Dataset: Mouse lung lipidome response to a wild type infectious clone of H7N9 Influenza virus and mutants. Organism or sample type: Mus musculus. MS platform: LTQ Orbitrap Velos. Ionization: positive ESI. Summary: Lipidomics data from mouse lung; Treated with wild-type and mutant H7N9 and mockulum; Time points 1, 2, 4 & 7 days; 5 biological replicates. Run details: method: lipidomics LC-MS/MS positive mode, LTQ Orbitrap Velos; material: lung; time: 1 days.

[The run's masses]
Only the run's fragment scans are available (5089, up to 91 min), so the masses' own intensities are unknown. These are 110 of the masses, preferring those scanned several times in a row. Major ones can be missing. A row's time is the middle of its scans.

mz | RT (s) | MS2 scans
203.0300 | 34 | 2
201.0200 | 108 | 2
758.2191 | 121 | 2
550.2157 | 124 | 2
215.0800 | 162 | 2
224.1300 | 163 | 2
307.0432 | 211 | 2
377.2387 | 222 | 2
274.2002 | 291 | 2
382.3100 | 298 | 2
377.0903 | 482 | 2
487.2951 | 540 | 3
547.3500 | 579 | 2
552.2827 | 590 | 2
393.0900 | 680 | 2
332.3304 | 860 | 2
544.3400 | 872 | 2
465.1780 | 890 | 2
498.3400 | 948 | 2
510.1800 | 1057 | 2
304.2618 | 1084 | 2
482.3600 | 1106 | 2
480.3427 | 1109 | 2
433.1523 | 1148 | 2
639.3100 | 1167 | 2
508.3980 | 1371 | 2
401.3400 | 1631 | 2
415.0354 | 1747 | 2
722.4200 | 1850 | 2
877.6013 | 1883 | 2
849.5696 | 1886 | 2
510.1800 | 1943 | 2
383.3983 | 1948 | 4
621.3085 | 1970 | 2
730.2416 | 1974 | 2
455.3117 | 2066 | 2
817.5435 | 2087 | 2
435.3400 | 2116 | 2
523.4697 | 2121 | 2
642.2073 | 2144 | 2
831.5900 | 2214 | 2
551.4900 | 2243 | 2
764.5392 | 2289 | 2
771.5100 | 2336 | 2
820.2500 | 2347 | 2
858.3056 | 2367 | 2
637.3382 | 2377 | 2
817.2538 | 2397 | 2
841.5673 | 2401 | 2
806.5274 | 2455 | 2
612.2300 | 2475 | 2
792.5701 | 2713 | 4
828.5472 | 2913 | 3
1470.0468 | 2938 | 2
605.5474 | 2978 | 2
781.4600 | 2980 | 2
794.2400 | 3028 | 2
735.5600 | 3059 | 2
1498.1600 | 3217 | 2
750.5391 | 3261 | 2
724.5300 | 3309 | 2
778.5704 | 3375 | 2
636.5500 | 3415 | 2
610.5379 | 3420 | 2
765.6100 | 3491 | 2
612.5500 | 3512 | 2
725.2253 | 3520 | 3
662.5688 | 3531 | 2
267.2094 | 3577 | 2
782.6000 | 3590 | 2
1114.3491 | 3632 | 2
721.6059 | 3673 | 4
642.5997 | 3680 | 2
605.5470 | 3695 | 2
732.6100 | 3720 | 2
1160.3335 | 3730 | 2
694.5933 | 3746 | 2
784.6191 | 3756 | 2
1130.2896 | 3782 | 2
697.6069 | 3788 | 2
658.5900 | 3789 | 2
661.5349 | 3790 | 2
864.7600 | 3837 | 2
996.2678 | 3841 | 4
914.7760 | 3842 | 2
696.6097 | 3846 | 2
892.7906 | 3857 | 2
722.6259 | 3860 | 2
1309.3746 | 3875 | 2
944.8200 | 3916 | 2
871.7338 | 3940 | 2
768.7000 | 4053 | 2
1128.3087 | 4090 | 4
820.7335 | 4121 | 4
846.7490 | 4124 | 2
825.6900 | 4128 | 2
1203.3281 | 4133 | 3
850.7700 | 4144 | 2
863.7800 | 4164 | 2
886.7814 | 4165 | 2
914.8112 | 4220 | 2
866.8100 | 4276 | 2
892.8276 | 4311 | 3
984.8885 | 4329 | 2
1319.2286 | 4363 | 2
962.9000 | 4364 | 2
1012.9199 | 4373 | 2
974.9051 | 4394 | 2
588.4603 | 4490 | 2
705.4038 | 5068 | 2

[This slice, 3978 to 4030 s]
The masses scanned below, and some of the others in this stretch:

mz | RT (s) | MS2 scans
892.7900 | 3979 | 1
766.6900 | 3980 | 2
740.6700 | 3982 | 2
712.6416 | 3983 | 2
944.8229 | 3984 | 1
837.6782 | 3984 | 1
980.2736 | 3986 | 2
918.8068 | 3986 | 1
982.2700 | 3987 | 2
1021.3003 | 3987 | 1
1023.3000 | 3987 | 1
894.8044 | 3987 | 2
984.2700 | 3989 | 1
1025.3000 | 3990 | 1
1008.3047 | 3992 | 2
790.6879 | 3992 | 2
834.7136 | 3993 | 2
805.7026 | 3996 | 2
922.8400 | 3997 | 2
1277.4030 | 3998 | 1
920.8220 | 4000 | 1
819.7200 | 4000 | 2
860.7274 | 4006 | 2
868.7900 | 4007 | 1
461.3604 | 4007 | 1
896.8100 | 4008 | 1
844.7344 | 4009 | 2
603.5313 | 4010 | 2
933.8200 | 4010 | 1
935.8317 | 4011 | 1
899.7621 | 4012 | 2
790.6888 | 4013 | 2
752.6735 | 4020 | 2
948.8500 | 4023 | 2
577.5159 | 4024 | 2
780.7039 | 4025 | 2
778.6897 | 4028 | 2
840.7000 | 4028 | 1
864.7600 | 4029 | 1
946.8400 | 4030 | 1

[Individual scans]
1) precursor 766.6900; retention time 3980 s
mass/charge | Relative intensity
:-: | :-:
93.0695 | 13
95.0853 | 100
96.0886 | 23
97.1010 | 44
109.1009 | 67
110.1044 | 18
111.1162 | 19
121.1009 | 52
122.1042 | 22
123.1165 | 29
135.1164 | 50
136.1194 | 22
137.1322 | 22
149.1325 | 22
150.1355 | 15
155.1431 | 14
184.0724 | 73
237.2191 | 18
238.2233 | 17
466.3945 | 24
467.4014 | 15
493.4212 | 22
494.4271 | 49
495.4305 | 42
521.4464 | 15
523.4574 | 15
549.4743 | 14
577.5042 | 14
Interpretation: Small ions: 155.1431 C10H19O+, 149.1325 C11H17+, 137.1322 C10H17+, 135.1164 C10H15+, 123.1165 C9H15+, 121.1009 C9H13+, 111.1162 C8H15+, 109.1009 C8H13+, 97.1010 C7H13+, 95.0853 C7H11+, 93.0695 C7H9+. No formula scored well. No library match.

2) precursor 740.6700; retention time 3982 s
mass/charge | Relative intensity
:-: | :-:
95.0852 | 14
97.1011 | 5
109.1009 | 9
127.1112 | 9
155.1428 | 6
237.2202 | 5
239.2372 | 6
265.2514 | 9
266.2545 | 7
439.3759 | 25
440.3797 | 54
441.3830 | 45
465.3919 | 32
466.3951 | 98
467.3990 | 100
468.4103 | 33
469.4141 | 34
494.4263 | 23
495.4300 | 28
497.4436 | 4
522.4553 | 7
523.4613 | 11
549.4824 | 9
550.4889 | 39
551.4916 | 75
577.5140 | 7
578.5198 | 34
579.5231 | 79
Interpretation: Small ions: 155.1428 C10H19O+, 109.1009 C8H13+, 97.1011 C7H13+, 95.0852 C7H11+. No formula scored well. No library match.

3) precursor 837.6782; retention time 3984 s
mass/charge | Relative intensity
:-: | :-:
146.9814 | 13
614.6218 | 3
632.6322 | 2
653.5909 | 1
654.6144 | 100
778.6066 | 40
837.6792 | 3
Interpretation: Likely the lipid SM 42:1;O2 (C47H95N2O6P, [M+Na]+). Confidence 0.83.
Assigned peaks: 837.6792: C47H95N2NaO6P+ precursor; 778.6066: C44H86NNaO6P+ loss of C3H9N; 146.9814: C2H5NaO4P+

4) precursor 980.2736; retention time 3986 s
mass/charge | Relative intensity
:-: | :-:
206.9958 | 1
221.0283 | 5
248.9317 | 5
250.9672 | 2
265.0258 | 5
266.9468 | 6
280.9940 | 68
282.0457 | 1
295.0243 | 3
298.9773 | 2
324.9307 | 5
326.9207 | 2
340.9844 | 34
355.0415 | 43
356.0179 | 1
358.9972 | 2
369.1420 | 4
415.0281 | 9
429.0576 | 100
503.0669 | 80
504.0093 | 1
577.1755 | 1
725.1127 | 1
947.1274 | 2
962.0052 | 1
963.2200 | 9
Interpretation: Likely siloxane background ion. A better scan would help confirm this. Confidence 0.93.

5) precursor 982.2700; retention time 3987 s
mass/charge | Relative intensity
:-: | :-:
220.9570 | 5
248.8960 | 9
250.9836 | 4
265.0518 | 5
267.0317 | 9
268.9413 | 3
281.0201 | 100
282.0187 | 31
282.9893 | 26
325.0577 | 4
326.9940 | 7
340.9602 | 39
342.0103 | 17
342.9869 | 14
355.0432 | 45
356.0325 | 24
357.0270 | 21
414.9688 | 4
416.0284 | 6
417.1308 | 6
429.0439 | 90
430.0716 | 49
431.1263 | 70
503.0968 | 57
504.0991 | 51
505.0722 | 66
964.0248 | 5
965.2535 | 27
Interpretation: Likely siloxane background ion. A better scan would help confirm this. Confidence 0.93.

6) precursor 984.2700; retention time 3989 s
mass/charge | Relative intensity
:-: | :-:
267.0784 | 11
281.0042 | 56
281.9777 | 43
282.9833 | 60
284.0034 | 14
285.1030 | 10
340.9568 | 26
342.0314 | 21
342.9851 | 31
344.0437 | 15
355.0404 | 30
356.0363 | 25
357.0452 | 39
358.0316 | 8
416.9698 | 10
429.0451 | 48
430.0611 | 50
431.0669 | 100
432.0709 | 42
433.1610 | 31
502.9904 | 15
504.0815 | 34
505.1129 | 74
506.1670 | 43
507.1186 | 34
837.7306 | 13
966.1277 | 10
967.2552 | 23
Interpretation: Likely siloxane background ion. A better scan would help confirm this. Confidence 0.93.

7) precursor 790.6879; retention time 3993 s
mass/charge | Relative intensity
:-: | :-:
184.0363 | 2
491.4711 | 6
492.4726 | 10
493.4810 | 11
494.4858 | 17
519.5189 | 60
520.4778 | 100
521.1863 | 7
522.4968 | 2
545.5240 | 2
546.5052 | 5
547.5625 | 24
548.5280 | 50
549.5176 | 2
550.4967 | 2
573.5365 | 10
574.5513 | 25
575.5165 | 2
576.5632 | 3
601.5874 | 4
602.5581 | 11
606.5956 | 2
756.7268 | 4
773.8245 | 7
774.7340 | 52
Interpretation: Ion formula probably C49H92NO6+.

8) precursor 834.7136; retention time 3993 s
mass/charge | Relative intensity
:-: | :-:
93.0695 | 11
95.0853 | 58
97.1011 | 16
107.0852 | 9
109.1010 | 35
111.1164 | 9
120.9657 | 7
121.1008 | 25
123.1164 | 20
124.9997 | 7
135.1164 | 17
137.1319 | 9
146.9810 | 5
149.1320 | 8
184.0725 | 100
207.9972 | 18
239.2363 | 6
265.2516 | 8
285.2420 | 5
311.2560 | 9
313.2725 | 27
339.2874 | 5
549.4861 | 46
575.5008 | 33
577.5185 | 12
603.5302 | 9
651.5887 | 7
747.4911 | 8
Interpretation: Small ions: 149.1320 C11H17+, 137.1319 C10H17+, 135.1164 C10H15+, 123.1164 C9H15+, 121.1008 C9H13+, 111.1164 C8H15+, 109.1010 C8H13+, 107.0852 C8H11+, 97.1011 C7H13+, 95.0853 C7H11+, 93.0695 C7H9+. No formula scored well. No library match.

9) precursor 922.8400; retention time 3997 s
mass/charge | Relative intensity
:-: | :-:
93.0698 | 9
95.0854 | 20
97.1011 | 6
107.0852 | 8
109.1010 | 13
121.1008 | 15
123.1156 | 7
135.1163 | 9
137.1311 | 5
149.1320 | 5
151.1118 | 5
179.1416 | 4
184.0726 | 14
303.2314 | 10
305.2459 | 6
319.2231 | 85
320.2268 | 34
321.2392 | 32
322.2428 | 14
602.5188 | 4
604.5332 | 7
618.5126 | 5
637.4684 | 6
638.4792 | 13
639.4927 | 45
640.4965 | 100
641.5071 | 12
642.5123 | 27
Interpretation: Small ions: 135.1163 C10H15+, 123.1156 C9H15+, 121.1008 C9H13+, 109.1010 C8H13+, 107.0852 C8H11+, 97.1011 C7H13+, 95.0854 C7H11+, 93.0698 C7H9+. No formula scored well. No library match.

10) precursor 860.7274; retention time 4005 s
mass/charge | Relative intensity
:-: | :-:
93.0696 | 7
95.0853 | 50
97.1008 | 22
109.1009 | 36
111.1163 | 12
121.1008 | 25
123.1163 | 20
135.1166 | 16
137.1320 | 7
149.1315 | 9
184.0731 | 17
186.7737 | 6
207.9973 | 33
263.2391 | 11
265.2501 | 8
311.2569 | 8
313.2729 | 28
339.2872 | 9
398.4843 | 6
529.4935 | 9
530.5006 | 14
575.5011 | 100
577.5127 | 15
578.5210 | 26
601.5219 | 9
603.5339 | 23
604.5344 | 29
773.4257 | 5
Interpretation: Small ions: 149.1315 C11H17+, 137.1320 C10H17+, 135.1166 C10H15+, 123.1163 C9H15+, 121.1008 C9H13+, 111.1163 C8H15+, 109.1009 C8H13+, 97.1008 C7H13+, 95.0853 C7H11+, 93.0696 C7H9+. No formula scored well. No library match.

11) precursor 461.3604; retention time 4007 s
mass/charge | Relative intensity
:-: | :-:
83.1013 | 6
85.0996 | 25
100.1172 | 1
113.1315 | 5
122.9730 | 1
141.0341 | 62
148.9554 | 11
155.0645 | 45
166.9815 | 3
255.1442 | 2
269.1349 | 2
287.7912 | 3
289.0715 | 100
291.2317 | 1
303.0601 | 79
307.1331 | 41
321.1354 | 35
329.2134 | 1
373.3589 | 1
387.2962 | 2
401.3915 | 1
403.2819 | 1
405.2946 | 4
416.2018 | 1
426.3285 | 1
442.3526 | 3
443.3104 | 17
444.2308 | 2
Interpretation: Ion formula probably C29H49O4+. A better scan would help confirm this. Much of the strong signal is not assigned to this ion.

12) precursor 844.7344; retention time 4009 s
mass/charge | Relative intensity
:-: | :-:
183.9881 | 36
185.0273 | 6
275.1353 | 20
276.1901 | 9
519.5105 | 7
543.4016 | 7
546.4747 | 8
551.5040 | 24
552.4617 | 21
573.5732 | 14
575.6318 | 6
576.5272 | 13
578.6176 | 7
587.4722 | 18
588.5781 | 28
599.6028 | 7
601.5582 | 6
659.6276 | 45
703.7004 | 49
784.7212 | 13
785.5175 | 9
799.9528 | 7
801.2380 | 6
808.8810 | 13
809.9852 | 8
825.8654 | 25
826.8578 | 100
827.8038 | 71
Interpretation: Ion formula probably C53H98NO6+.

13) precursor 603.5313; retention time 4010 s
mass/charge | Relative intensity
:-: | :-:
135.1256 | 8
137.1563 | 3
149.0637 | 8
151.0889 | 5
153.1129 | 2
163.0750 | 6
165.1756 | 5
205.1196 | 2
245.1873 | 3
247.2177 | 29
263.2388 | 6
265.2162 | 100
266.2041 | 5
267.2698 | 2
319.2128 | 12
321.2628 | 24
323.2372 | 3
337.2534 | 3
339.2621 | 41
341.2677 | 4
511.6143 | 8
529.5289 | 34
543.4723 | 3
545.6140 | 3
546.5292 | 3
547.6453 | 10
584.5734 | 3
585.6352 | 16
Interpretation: Composition C39H71O4+; not identified further. A better scan would help confirm this.

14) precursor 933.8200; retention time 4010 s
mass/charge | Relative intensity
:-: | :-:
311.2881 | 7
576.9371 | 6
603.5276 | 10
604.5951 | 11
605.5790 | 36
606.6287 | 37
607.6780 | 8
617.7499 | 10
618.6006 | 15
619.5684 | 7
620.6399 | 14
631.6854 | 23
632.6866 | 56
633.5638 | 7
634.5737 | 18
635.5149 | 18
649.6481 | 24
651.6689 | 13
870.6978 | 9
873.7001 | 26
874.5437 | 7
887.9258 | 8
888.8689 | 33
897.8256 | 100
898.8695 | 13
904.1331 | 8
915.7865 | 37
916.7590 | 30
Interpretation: Ion formula probably C57H109N2O7+. Another ion of the same compound would help confirm this.

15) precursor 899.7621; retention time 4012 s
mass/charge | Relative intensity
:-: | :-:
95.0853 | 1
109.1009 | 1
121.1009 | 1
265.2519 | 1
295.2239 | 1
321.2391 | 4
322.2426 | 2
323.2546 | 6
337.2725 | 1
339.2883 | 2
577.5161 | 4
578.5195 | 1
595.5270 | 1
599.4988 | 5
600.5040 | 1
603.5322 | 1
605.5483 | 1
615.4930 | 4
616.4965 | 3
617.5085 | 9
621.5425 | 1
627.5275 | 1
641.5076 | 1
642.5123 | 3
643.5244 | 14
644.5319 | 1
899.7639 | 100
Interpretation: Small ions: 109.1009 C8H13+, 95.0853 C7H11+. No formula scored well. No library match.

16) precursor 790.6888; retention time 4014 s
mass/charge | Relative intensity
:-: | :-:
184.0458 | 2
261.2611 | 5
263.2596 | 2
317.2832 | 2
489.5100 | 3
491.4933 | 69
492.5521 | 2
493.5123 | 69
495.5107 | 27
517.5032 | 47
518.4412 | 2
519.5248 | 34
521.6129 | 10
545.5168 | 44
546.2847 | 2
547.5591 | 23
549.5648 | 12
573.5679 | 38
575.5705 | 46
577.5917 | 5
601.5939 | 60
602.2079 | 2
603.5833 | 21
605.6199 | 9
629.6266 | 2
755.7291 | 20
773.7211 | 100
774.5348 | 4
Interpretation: Ion formula probably C49H92NO6+.

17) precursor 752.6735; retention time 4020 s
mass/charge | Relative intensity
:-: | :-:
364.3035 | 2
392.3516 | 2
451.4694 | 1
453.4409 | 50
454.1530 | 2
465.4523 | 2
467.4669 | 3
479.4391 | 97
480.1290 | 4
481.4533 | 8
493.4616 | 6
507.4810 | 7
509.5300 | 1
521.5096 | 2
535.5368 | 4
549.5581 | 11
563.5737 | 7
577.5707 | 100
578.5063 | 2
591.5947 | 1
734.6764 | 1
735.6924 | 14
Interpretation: Composition C46H90NO6+; not identified further. A better scan would help confirm this. Much of the strong signal is not assigned to this ion.

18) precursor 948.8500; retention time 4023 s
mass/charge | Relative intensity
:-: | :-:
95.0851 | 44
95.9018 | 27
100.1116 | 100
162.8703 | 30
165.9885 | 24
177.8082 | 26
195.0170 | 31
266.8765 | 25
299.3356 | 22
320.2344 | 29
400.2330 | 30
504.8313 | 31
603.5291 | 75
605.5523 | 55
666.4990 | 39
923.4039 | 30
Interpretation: Small ions: 100.1116 C6H14N+, 95.0851 C7H11+. No formula scored well. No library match.

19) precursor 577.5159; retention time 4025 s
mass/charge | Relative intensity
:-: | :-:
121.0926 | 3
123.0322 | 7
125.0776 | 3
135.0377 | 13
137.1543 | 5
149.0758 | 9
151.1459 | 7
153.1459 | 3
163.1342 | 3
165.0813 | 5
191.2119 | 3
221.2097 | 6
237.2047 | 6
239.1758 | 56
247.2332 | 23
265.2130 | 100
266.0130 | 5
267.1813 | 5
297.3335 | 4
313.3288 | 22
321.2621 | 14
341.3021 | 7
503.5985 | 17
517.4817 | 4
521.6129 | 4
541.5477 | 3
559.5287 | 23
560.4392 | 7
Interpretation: Composition C37H69O4+; not identified further. A better scan would help confirm this. Much of the strong signal is not assigned to this ion.

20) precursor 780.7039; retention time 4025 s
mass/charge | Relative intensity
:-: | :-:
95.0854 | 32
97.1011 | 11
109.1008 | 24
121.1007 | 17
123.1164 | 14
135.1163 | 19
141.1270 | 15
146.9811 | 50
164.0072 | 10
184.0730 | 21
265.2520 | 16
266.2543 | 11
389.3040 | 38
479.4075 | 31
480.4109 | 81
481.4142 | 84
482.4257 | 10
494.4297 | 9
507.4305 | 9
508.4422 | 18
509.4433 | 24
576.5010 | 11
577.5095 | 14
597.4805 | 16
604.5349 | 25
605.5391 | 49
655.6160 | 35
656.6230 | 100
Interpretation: Composition C48H94NO6+; not identified further.

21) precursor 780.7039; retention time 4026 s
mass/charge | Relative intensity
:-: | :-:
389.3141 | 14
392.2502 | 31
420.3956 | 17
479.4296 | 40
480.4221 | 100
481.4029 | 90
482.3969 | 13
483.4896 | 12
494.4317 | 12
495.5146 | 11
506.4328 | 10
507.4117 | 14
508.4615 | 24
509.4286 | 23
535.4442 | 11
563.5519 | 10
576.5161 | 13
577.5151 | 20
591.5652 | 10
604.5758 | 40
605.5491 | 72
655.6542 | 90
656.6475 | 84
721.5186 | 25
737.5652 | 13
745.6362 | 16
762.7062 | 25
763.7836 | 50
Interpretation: Ion formula probably C48H94NO6+.

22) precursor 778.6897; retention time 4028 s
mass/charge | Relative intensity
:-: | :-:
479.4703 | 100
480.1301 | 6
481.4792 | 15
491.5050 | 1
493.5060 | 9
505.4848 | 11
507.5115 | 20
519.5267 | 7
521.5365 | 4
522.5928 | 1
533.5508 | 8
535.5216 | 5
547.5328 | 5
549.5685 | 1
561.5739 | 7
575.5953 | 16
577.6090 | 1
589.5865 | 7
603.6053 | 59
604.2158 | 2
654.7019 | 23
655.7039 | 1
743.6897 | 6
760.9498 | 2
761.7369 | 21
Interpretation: Composition C48H92NO6+; not identified further. Confidence 0.93. Likely class: Glycerolipids. A better scan would help confirm this.
Assigned peaks: 603.6053: C41H79O2+; 507.5115: C34H67O2+

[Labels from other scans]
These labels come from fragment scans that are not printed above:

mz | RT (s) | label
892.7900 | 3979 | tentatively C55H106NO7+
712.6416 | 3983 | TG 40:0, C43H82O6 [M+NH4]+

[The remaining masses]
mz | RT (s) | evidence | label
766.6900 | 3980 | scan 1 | not assigned
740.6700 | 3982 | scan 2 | not assigned
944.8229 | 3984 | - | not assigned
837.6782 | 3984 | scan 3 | likely SM 42:1;O2, C47H95N2O6P [M+Na]+
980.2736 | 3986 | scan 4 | probably a siloxane background ion
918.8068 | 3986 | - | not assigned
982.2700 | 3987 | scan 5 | probably a siloxane background ion
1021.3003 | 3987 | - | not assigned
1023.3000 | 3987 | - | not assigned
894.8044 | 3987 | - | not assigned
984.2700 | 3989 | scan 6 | probably a siloxane background ion
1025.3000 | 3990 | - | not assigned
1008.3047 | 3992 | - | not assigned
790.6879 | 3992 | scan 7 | tentatively C49H92NO6+
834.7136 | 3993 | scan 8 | not assigned
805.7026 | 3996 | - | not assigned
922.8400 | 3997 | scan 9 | not assigned
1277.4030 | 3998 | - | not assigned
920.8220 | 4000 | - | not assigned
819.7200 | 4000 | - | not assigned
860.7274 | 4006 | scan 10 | not assigned
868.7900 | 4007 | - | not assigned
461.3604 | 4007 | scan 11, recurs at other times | tentatively C29H49O4+ (the spectrum may be mixed) (perhaps background, or a peak's tail)
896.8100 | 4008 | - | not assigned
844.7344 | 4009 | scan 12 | tentatively C53H98NO6+
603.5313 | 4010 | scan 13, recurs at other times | probably C39H71O4+ (perhaps background, or a peak's tail)
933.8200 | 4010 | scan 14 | tentatively C57H109N2O7+
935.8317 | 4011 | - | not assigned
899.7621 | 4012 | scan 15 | not assigned
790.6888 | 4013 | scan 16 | tentatively C49H92NO6+
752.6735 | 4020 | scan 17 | probably C46H90NO6+ (the spectrum may be mixed)
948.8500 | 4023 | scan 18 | not assigned
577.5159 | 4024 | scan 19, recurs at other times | probably C37H69O4+ (the spectrum may be mixed) (perhaps background, or a peak's tail)
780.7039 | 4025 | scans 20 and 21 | probably C48H94NO6+
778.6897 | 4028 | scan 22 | probably C48H92NO6+
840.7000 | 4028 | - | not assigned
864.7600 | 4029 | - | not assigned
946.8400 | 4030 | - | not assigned